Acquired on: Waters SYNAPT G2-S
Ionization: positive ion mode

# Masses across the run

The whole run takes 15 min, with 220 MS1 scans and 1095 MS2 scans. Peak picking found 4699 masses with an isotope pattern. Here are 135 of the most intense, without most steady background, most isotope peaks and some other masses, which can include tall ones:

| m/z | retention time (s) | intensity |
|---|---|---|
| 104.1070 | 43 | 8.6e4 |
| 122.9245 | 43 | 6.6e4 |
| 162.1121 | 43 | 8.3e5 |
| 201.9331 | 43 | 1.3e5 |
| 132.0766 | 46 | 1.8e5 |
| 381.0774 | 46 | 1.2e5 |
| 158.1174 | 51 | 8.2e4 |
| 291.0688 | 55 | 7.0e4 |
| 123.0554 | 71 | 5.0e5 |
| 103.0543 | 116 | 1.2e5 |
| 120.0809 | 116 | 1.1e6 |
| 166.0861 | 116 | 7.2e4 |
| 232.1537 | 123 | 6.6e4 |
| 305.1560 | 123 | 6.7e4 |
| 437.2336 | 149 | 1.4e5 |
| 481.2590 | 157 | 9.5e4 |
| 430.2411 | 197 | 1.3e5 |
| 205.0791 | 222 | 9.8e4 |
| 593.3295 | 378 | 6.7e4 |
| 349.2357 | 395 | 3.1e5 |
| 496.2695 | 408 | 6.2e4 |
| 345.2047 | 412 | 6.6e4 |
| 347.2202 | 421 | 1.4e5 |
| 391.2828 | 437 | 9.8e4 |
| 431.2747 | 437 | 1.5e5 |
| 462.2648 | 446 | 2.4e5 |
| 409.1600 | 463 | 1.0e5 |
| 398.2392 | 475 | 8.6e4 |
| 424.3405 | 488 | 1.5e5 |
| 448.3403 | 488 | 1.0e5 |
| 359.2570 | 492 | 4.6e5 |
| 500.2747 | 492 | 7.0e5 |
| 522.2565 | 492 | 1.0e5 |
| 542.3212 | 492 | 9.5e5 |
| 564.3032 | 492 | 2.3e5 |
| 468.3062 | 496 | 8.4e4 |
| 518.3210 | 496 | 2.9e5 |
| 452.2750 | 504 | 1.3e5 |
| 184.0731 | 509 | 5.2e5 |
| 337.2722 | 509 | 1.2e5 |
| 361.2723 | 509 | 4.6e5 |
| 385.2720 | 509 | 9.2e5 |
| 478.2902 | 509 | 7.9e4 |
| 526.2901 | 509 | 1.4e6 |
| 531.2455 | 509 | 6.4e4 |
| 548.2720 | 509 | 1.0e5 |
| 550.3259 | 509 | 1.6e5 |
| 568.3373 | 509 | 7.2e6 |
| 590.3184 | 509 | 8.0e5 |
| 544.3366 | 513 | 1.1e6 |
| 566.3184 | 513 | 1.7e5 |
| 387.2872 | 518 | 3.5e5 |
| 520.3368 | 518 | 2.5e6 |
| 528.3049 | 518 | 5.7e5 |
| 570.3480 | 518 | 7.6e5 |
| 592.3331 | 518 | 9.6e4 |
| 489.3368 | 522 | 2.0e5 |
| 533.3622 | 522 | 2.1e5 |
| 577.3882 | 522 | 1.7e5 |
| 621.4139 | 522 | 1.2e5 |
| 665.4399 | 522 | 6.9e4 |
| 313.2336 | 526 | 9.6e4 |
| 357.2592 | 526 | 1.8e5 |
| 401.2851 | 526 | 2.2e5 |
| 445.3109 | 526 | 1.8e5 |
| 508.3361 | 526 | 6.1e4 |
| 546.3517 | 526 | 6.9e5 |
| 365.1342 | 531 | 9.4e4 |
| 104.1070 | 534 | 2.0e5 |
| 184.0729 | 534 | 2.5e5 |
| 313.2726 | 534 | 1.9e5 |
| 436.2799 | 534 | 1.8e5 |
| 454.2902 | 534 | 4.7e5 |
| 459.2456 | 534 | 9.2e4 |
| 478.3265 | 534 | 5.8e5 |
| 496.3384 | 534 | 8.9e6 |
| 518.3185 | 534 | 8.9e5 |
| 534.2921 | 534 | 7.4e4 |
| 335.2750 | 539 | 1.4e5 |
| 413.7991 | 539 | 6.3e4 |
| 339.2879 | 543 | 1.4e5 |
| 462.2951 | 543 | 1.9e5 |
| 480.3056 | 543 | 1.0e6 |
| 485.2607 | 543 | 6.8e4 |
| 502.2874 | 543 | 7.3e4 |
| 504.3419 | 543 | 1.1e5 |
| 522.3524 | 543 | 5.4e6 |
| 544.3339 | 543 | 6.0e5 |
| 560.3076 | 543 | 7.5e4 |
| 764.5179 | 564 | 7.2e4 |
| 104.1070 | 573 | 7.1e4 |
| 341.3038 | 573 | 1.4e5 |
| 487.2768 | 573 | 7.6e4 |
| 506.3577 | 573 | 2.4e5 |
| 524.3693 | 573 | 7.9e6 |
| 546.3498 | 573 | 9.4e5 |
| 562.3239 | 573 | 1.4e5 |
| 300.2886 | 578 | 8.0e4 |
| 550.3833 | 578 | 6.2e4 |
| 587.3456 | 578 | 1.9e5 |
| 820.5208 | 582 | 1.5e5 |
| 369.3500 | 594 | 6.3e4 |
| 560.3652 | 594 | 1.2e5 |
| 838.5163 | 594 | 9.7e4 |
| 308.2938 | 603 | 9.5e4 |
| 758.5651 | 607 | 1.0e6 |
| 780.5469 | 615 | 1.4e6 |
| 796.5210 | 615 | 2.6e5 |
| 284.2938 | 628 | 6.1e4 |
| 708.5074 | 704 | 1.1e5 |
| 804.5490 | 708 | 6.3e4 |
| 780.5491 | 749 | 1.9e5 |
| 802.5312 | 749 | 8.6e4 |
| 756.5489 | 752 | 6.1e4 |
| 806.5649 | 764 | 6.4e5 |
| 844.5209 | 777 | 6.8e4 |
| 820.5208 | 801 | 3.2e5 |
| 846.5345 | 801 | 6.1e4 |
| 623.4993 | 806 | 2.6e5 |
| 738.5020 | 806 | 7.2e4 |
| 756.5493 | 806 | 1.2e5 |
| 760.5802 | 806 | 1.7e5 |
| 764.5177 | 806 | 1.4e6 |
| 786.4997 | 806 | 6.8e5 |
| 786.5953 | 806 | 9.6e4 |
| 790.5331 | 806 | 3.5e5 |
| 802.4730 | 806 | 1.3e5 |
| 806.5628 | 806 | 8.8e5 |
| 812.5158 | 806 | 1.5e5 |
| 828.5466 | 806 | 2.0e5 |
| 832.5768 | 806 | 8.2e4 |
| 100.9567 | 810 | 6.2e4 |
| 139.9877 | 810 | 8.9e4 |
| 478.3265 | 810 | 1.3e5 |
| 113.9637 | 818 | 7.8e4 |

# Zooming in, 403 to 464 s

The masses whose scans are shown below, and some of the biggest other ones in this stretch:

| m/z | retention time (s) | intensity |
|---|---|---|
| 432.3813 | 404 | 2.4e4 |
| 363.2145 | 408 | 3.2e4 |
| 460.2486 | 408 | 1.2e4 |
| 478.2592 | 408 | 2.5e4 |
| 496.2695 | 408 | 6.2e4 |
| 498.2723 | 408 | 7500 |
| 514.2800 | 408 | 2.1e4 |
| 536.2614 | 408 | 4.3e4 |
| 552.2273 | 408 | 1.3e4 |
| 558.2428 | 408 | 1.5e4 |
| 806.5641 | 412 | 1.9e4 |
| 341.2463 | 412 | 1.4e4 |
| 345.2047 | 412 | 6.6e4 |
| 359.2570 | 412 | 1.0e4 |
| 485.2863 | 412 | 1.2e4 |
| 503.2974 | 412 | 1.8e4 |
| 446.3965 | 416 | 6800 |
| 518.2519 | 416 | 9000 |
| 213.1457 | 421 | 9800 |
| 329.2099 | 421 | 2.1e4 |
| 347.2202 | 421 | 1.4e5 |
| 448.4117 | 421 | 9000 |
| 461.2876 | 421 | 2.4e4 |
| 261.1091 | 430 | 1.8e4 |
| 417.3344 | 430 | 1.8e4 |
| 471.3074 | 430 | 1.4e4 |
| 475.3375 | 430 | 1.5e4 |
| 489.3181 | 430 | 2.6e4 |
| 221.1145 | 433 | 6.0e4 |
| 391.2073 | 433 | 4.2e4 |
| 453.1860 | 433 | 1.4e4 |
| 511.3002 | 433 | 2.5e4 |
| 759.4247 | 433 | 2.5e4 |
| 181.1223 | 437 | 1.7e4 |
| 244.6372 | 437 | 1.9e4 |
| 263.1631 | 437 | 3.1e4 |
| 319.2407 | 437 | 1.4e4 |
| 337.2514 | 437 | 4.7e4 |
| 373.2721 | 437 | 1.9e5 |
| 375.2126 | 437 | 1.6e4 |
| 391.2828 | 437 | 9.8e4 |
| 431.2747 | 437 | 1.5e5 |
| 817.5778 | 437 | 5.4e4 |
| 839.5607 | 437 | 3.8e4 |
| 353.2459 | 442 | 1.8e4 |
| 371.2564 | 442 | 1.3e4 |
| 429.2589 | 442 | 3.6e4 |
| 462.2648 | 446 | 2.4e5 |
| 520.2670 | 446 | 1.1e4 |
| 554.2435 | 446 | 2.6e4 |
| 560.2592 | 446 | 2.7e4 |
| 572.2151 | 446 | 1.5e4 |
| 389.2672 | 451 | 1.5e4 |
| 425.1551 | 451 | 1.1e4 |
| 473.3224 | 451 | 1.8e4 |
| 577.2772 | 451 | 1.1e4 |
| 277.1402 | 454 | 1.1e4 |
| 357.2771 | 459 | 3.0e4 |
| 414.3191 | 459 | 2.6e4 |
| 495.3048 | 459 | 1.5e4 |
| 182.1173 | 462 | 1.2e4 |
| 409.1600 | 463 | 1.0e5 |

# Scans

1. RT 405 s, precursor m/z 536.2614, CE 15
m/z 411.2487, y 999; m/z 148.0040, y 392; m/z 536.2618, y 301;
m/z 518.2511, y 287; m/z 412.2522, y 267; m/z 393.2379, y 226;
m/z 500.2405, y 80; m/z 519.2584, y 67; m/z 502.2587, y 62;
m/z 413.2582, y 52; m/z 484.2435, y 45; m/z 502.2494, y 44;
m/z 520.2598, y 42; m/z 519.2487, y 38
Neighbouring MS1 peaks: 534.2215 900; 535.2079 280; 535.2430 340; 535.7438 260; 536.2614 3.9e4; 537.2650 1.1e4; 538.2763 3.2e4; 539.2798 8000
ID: Level 2: C26H43NO7S | [M+Na]+ | OC1CC2CC(=O)CCC2(C)C2CC(O)C3(C)C(C(C)CCC(=O)NCCS(=O)(=O)O)CCC3C12 Regioisomers cannot be ruled out by MS2.
Fragment ions:
- 148.0040: C2H7NNaO3S+
- 411.2487: C24H36NaO4+
- 536.2618: C26H43NNaO7S+ (precursor)

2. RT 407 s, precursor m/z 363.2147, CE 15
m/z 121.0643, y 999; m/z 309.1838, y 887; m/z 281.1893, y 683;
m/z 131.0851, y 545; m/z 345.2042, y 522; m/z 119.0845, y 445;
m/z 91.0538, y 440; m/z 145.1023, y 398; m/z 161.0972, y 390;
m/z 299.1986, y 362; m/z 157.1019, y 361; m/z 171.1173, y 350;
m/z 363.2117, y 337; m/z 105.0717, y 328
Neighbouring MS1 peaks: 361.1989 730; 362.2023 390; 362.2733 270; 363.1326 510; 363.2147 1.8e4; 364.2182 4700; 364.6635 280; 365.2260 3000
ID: Likely formula C21H30O5 ([M+H]+, ion C21H31O5+). (p = 0.94). Likely class: Steroids and steroid derivatives.
Ranked candidates for C21H30O5 [M+H]+:
- Hydrocortisone, CC12CCC(=O)C=C1CCC1C2C(O)CC2(C)C1CCC2(O)C(=O)CO (13%)
- 6-Hydroxycorticosterone, CC12CCC(=O)C=C1C(O)CC1C2C(O)CC2(C)C(C(=O)CO)CCC12 (7%)
- CC12CCC(=O)C=C1CCC1C2C(O)CC2(C=O)C(C(O)CO)CCC12 (6%)
- CC12CCC(=O)C=C1CCC1C2C(O)CC2(C)C(C(=O)C(O)O)CCC12 (5%)
- not listed (69%)
Fragment ions:
- 91.0538: C7H7+
- 121.0643: C8H9O+
- 131.0851: C10H11+
- 157.1019: C12H13+
- 171.1173: C13H15+
- 281.1893: C20H25O+
- 309.1838: C21H25O2+
- 345.2042: C21H29O4+

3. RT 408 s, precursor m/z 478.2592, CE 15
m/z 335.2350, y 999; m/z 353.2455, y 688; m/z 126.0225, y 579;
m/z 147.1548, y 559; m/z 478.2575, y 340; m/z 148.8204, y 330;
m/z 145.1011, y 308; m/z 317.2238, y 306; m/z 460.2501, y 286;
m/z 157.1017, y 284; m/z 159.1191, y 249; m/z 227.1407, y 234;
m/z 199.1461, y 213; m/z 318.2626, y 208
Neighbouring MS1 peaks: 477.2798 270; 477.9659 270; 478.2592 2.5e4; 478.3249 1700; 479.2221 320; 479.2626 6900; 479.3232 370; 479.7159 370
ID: Likely formula C26H43NO7S ([M+H-2H2O]+, ion C26H40NO5S+). (p = 0.82). Likely class: Steroids and steroid derivatives.
Ranked candidates for C26H43NO7S [M+H-2H2O]+:
- CC(CCC(=O)NCCS(=O)(=O)O)C1CCC2C3C(=O)C(O)C4CC(O)CCC4(C)C3CCC12C (in silico) (6%)
- CC(CCC(=O)NCCS(=O)(=O)O)C1CCC2C3C(O)CC4CC(O)CCC4(C)C3CC(=O)C12C (6%)
- not listed (88%)
Fragment ions:
- 126.0225: C2H8NO3S+
- 145.1011: C11H13+
- 157.1017: C12H13+
- 335.2350: C24H31O+
- 353.2455: C24H33O2+
- 460.2501: C26H38NO4S+
- 478.2575: C26H40NO5S+ (precursor)

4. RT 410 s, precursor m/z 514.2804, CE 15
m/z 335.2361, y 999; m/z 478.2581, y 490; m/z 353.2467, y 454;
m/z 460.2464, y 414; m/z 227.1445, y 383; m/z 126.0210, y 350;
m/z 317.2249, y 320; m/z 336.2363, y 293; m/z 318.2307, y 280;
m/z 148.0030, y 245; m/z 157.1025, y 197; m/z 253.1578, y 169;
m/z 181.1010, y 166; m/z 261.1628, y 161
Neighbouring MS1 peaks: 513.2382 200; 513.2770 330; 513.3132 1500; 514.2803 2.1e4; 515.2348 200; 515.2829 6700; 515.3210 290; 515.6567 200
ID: Comes out with scan 1, and the two masses fit one molecule, C26H43NO7S, as [M+Na]+ there and [M+H]+ here. From this scan alone: Tentatively 7-oxo-taurodeoxycholate, CC(CCC(=O)NCCS(=O)(=O)O)C1CCC2C3C(=O)CC4CC(O)CCC4(C)C3CC(O)C12C or a related isomer (C26H43NO7S, [M+H]+). (p = 0.51). Likely class: Steroids and steroid derivatives.
Ranked candidates for C26H43NO7S [M+H]+:
- 7-oxo-taurodeoxycholate, CC(CCC(=O)NCCS(=O)(=O)O)C1CCC2C3C(=O)CC4CC(O)CCC4(C)C3CC(O)C12C (39%)
- CC(CCC(=O)NCCS(=O)(=O)O)C1CCC23C4C(CC(O)C12C)C1(C)CCC(O)CC1CC43O (3%)
- not listed (58%)
Fragment ions:
- 126.0210: C2H8NO3S+
- 181.1010: C14H13+
- 253.1578: C18H21O+
- 261.1628: C20H21+
- 317.2249: C24H29+
- 335.2361: C24H31O+
- 353.2467: C24H33O2+
- 460.2464: C23H40O7S+•

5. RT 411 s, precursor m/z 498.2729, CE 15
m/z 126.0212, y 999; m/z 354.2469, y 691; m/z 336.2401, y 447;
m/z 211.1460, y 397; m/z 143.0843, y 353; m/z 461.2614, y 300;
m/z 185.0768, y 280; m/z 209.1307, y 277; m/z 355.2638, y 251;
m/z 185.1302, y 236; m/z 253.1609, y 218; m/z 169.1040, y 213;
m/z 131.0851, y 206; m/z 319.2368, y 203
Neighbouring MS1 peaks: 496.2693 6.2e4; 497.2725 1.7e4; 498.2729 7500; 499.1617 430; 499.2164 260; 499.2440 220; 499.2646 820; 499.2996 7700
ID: No annotation.

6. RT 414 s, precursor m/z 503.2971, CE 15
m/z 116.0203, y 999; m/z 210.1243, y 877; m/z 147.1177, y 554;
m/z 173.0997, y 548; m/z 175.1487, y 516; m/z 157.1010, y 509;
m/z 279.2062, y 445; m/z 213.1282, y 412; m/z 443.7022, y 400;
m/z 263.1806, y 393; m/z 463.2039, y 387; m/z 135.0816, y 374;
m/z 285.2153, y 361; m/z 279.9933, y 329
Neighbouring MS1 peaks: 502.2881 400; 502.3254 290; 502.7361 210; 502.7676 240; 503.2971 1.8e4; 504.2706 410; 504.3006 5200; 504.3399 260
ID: Ion formula probably C29H43O7+. A better scan would help confirm this. Much of the strong signal is not assigned to this ion.

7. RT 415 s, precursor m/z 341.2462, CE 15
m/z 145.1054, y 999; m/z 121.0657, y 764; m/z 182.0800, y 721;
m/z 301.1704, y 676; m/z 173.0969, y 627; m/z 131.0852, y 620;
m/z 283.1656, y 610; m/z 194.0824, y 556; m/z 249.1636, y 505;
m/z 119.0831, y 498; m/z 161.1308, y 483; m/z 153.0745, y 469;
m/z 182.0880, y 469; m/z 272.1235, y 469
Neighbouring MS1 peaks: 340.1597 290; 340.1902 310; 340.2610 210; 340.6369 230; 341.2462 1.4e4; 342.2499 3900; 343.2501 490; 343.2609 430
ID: Ion formula probably C23H33O2+. Much of the strong signal is not assigned to this ion.

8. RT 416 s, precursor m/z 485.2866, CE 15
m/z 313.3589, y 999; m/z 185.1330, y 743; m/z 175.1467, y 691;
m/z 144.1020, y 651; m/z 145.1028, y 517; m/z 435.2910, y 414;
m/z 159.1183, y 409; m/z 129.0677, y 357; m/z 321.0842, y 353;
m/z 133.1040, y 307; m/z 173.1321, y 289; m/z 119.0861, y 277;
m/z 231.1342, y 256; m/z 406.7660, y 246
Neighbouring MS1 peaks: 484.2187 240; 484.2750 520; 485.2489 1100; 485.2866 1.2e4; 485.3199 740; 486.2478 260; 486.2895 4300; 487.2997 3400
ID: Ion formula probably C29H41O6+. This ion alone may not settle the call. Much of the strong signal is not assigned to this ion.

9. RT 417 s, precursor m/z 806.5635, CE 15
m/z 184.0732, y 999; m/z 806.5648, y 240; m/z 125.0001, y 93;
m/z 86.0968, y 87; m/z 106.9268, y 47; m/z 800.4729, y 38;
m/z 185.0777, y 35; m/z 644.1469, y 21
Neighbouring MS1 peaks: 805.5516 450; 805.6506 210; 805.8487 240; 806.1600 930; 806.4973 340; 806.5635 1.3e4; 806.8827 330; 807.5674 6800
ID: phosphatidylcholine; PC 38:6; C46H80NO8P; [M+H]+.
Fragment ions:
- 86.0968: C5H12N+
- 125.0001: C2H6O4P+
- 184.0732: C5H15NO4P+
- 806.5648: C46H81NO8P+ (precursor)

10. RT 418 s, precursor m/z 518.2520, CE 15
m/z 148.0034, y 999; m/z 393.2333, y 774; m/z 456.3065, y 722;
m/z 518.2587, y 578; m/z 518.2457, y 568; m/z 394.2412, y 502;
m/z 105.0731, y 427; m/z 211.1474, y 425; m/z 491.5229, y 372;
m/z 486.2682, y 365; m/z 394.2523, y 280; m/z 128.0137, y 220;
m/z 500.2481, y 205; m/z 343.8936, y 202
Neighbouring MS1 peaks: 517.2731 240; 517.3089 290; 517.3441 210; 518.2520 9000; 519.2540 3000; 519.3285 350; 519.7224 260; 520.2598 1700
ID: Ion formula probably C26H41NNaO6S+. A better scan would help confirm this. (p = 0.85).
Fragment ions:
- 105.0731: C5H13S+
- 211.1474: C16H19+
- 393.2333: C22H35NO3S+•
- 394.2412: C22H36NO3S+
- 394.2523: C24H37NNaS+
- 518.2587: C26H41NNaO6S+ (precursor)

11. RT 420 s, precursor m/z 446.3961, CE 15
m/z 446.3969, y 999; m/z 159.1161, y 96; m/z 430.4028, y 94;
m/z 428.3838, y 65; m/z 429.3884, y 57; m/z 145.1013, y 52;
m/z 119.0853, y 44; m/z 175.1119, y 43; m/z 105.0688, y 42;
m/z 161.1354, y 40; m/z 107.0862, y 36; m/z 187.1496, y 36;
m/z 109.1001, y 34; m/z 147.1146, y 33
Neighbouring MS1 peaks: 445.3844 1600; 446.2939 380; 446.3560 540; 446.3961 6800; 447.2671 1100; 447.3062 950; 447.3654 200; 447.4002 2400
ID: Ion formula probably C29H52NO2+. A better scan would help confirm this.

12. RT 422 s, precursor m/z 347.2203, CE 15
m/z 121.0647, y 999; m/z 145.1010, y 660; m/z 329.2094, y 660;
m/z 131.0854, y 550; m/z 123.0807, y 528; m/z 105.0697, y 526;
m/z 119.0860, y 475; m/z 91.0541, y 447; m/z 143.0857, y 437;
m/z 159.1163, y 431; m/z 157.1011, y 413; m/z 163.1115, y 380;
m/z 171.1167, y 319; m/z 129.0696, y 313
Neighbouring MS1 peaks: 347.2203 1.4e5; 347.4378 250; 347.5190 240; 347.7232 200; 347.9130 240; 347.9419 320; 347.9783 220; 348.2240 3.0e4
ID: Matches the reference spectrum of Corticosterone. Formula C21H30O4, ion [M+H]+, structure C1CC2=CC(=O)CCC2(C)C2C(O)CC3(C)C(C(=O)CO)CCC3C12. Belongs to Lipids and lipid-like molecules > Steroids and steroid derivatives.
Fragment ions:
- 91.0541: C7H7+
- 105.0697: C8H9+
- 119.0860: C9H11+
- 121.0647: C8H9O+
- 123.0807: C8H11O+
- 129.0696: C10H9+
- 131.0854: C10H11+
- 143.0857: C11H11+
- 145.1010: C11H13+
- 157.1011: C12H13+
- 159.1163: C12H15+
- 163.1115: C11H15O+
- 171.1167: C13H15+
- 329.2094: C21H29O3+

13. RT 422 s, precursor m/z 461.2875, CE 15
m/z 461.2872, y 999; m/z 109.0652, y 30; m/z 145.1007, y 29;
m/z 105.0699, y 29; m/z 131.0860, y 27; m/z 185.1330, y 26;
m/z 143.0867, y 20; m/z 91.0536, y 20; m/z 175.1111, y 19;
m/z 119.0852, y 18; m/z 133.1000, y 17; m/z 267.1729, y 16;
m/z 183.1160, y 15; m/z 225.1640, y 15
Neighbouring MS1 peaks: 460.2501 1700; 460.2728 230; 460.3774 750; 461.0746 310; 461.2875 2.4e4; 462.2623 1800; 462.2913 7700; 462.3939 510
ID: Likely formula C27H40O6 ([M+H]+, ion C27H41O6+). (p = 0.75).
Fragment ions:
- 91.0536: C7H7+
- 105.0699: C8H9+
- 109.0652: C7H9O+
- 119.0852: C9H11+
- 131.0860: C10H11+
- 145.1007: C11H13+
- 175.1111: C12H15O+
- 183.1160: C14H15+
- 185.1330: C14H17+
- 225.1640: C17H21+
- 267.1729: C19H23O+
- 461.2872: C27H41O6+ (precursor)

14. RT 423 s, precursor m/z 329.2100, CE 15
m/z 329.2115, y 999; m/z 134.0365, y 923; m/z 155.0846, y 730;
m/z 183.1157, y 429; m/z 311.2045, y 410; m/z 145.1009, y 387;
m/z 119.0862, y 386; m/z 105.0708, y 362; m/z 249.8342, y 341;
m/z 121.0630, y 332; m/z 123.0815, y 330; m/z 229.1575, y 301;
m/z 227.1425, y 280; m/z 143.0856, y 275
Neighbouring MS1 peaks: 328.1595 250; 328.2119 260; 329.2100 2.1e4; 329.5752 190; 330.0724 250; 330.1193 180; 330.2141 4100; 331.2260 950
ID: Elutes with scan 12, and together they fit one molecule, C21H30O4, as [M+H]+ there and [M+H-H2O]+ here. That would make the ion C21H29O3+.
Fragment ions:
- 105.0708: C8H9+
- 119.0862: C9H11+
- 134.0365: C8H6O2+•
- 143.0856: C11H11+
- 145.1009: C11H13+
- 155.0846: C12H11+
- 227.1425: C16H19O+
- 229.1575: C16H21O+
- 329.2115: C21H29O3+ (precursor)

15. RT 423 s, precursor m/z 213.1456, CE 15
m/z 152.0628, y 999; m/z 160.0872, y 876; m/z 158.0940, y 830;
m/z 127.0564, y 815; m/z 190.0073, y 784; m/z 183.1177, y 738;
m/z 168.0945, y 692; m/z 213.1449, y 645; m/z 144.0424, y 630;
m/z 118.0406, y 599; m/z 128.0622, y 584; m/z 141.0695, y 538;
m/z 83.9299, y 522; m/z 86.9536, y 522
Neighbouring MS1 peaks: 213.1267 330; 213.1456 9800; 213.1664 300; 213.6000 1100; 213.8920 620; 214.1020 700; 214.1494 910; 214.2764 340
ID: Not annotated.

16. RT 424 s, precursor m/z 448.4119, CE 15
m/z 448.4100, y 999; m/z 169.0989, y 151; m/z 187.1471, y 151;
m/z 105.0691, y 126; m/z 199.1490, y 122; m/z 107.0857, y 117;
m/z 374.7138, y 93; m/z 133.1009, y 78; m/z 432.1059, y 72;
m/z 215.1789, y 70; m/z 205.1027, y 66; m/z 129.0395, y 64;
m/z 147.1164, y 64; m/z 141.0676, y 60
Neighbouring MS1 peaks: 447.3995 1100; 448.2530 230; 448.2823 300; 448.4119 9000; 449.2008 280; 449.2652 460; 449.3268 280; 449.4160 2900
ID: Not annotated.

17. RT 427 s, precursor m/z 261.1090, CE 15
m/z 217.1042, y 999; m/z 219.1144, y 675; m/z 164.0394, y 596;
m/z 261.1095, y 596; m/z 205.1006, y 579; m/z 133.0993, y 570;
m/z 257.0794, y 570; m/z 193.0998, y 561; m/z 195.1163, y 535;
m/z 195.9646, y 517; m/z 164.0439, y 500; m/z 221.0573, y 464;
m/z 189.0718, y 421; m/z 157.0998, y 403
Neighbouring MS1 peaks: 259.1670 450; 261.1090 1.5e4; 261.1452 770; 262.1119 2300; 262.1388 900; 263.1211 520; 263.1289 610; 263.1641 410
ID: No annotation.

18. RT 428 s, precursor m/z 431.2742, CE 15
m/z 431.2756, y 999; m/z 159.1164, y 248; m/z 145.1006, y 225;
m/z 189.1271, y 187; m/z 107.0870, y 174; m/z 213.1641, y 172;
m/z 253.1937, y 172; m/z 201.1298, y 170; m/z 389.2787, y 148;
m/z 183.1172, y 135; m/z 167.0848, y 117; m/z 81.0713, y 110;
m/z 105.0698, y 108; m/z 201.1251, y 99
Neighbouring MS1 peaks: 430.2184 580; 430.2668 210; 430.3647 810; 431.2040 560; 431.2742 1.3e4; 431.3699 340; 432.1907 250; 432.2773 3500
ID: Ion formula probably C24H40NaO5+. (p = 0.52).
Fragment ions:
- 105.0698: C8H9+
- 145.1006: C11H13+
- 159.1164: C12H15+
- 167.0848: C13H11+
- 183.1172: C14H15+
- 189.1271: C13H17O+
- 201.1251: C12H18NaO+
- 213.1641: C16H21+
- 431.2756: C24H40NaO5+ (precursor)

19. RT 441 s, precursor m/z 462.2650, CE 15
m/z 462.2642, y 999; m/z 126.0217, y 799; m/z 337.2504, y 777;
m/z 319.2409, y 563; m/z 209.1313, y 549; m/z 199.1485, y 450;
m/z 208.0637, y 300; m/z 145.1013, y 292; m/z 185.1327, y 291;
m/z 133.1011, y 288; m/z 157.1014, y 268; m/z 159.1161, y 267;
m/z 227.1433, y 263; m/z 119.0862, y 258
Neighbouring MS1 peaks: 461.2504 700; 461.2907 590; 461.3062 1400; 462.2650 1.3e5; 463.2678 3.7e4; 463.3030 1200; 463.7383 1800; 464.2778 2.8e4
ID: Ion formula probably C26H40NO4S+. (p = 0.64).
Fragment ions:
- 119.0862: C9H11+
- 126.0217: C2H8NO3S+
- 133.1011: C10H13+
- 145.1013: C11H13+
- 157.1014: C12H13+
- 159.1161: C12H15+
- 185.1327: C14H17+
- 199.1485: C15H19+
- 208.0637: C7H14NO4S+
- 209.1313: C16H17+
- 227.1433: C16H19O+
- 319.2409: C24H31+
- 462.2642: C26H40NO4S+ (precursor)

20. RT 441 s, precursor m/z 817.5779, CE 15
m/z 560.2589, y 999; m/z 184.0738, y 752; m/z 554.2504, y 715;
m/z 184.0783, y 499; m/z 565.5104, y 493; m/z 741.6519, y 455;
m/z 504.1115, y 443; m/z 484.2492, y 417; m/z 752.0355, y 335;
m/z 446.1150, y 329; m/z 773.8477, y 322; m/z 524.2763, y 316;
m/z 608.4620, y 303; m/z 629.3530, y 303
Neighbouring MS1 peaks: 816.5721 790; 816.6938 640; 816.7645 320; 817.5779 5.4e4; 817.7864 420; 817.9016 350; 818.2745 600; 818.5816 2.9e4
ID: Not annotated.

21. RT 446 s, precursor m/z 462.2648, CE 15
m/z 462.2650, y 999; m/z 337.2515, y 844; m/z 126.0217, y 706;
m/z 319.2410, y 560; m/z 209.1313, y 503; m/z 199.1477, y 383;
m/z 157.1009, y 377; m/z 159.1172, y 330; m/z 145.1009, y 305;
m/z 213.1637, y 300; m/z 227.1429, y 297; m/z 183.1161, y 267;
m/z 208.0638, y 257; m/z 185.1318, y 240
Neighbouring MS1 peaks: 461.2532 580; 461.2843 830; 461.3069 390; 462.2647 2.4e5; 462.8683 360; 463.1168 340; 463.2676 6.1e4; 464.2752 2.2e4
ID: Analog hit: Taurodeoxycholic acid | CC(CCC(=O)NCCS(=O)(=O)O)C1CCC2C3CCC4CC(O)CCC4(C)C3CC(O)C12C | [M+H-2H2O]+ | delta -2.0157 | -H2. Ion formula C26H40NO4S+. The scaffold is a hypothesis.
Fragment ions:
- 126.0217: C2H8NO3S+
- 145.1009: C11H13+
- 157.1009: C12H13+
- 159.1172: C12H15+
- 183.1161: C14H15+
- 185.1318: C14H17+
- 199.1477: C15H19+
- 208.0638: C7H14NO4S+
- 209.1313: C16H17+
- 213.1637: C16H21+
- 227.1429: C16H19O+
- 319.2410: C24H31+
- 337.2515: C24H33O+
- 462.2650: C26H40NO4S+ (precursor)

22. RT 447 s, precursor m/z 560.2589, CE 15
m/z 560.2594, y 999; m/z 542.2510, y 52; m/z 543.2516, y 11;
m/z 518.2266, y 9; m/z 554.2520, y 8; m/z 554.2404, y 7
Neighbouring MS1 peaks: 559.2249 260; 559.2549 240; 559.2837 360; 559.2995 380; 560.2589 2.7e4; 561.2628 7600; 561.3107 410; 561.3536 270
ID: Neutral losses: H2O to 542.2510. Ranked ion formulas (unconfirmed): C31H39NNaO7+, score 0.23.

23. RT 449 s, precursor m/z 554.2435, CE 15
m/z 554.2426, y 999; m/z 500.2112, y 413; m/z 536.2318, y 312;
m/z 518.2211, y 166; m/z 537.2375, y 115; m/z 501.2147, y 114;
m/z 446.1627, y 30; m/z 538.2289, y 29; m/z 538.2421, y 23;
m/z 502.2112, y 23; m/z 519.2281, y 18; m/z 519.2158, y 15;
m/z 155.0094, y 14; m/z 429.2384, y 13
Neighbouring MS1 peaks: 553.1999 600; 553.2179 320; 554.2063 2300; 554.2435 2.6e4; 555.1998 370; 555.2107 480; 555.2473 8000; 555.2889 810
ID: Best formula C26H29F2N9O3 as [M+H]+; not identified further.
Fragment ions:
- 446.1627: C24H21FN5O3+
- 500.2112: C26H24F2N9+
- 518.2211: C26H26F2N9O+
- 519.2281: C26H28FN8O3+
- 536.2318: C26H28F2N9O2+
- 554.2426: C26H30F2N9O3+ (precursor)

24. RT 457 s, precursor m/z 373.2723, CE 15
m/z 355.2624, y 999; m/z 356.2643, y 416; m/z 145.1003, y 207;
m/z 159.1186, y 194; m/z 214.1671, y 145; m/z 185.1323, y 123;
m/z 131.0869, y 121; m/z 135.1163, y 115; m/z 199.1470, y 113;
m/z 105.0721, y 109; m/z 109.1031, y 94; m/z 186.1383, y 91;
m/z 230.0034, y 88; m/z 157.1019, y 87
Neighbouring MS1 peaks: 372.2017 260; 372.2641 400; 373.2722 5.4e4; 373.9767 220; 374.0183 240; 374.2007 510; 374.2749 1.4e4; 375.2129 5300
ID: Composition C24H37O3+; not identified further. (p = 0.99). Likely class: Steroids and steroid derivatives.
Fragment ions:
- 135.1163: C10H15+
- 145.1003: C11H13+
- 157.1019: C12H13+
- 185.1323: C14H17+
- 199.1470: C15H19+
- 355.2624: C24H35O2+

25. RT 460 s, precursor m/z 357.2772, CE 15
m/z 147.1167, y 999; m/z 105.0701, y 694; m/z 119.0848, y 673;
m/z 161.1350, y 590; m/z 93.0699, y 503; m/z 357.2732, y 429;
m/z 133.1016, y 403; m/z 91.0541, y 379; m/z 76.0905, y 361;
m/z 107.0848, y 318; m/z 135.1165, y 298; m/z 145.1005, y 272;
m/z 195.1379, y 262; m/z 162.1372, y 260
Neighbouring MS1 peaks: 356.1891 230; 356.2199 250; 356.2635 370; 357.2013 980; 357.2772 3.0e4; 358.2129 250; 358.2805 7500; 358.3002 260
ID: Composition C24H37O2+; not identified further. (p = 0.96).
Fragment ions:
- 91.0541: C7H7+
- 93.0699: C7H9+
- 105.0701: C8H9+
- 107.0848: C8H11+
- 119.0848: C9H11+
- 133.1016: C10H13+
- 135.1165: C10H15+
- 145.1005: C11H13+
- 147.1167: C11H15+
- 195.1379: C12H19O2+

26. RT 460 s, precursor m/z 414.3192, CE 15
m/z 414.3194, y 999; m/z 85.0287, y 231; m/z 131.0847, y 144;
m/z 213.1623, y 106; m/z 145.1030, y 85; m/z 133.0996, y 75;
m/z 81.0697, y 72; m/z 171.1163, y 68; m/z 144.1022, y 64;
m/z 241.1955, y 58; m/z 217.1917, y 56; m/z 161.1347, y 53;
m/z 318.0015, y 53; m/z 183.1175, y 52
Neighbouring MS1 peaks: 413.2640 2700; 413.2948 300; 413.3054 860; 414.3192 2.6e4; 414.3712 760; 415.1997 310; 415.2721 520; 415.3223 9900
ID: Fragments are those of a acylcarnitine. Mass fits CAR 16:1;O, C23H43NO5, as [M+H]+.
Fragment ions:
- 81.0697: C6H9+
- 85.0287: C4H5O2+
- 131.0847: C10H11+
- 144.1022: C7H14NO2+
- 171.1163: C13H15+
- 183.1175: C14H15+
- 414.3194: C23H44NO5+ (precursor)

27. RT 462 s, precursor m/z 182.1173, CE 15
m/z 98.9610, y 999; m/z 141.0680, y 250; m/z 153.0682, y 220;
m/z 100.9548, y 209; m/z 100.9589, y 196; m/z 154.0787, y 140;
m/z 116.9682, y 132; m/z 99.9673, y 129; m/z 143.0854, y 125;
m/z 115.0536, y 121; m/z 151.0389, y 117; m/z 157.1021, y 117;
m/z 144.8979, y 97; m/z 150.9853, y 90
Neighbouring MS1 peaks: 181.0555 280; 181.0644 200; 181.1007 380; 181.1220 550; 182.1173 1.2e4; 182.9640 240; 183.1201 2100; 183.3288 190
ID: Not annotated.

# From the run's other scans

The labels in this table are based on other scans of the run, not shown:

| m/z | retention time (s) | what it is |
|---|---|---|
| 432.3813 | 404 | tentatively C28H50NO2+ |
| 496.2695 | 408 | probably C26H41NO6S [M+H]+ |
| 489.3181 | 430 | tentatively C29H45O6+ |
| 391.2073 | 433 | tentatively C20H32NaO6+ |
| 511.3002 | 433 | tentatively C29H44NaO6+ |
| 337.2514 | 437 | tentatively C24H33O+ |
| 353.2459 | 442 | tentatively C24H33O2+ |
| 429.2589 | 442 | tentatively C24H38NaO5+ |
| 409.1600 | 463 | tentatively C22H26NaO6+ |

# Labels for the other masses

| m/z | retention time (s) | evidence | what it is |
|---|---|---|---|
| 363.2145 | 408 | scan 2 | probably C21H30O5 [M+H]+ |
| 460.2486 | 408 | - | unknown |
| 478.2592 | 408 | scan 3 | probably C26H43NO7S [M+H-2H2O]+ |
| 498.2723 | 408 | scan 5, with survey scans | probably an isotope peak of 496.2695 |
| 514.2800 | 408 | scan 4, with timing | tentatively 7-oxo-taurodeoxycholate or an isomer, C26H43NO7S [M+H]+, though it may just be [M+H]+ of the molecule that gives 536.2614 (C26H43NO7S) |
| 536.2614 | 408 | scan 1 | putatively CC(CCC(=O)NCCS(=O)(=O)O)C1CCC2C3C(O)CC4CC(=O)CCC4(C)C3CC(O)C12C, C26H43NO7S [M+Na]+ |
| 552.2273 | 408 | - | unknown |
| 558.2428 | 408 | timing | probably [M+2Na-H]+ of the molecule that gives 536.2614 (C26H43NO7S) |
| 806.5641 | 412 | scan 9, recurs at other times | PC 38:6, C46H80NO8P [M+H]+ (perhaps background, or a peak's tail) |
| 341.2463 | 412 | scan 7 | tentatively C23H33O2+ (the spectrum may be mixed) |
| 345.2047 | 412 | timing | probably [M+H-H2O]+ of the molecule that gives 363.2145 (C21H30O5) |
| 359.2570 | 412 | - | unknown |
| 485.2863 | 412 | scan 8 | tentatively C29H41O6+ (the spectrum may be mixed) |
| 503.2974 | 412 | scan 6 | tentatively C29H43O7+ (the spectrum may be mixed) |
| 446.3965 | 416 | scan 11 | tentatively C29H52NO2+ |
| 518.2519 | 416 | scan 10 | tentatively C26H41NNaO6S+ |
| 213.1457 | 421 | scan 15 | unknown |
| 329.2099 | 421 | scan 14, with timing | probably [M+H-H2O]+ of the molecule that gives 347.2202 (putatively Corticosterone) |
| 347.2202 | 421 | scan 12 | putatively Corticosterone, C21H30O4 [M+H]+ |
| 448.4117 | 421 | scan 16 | unknown |
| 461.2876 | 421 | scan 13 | probably C27H40O6 [M+H]+ |
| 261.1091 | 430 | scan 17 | unknown |
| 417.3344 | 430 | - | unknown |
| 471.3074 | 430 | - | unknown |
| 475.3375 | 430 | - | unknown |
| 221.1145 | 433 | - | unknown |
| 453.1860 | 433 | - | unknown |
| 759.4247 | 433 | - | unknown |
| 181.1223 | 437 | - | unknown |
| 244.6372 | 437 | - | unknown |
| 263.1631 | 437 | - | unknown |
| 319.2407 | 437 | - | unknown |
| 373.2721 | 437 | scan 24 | C24H37O3+ |
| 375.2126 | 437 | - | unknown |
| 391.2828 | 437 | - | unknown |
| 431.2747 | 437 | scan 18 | tentatively C24H40NaO5+ |
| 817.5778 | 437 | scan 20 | unknown |
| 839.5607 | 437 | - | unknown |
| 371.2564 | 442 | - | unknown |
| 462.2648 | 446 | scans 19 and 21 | tentatively C26H40NO4S+ |
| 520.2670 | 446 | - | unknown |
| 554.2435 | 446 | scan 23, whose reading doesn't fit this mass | unknown |
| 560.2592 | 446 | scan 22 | unknown |
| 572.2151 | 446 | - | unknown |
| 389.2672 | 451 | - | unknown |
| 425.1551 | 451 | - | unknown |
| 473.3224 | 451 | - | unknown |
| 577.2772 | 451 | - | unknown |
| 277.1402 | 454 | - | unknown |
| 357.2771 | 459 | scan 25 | C24H37O2+ |
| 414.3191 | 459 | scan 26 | CAR 16:1;O, C23H43NO5 [M+H]+ |
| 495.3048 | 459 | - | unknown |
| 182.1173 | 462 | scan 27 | unknown |

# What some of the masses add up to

- At 408 s, 2 masses probably come from one molecule, putatively CC(CCC(=O)NCCS(=O)(=O)O)C1CCC2C3C(O)CC4CC(=O)CCC4(C)C3CC(O)C12C (C26H43NO7S): 536.2614 [M+Na]+ and 558.2428 [M+2Na-H]+.
- At 408 s, 2 masses probably come from one molecule, C21H30O5: 363.2145 [M+H]+ and 345.2047 [M+H-H2O]+.
- At 421 s, 2 masses probably come from one molecule, putatively Corticosterone (C21H30O4): 347.2202 [M+H]+ and 329.2099 [M+H-H2O]+.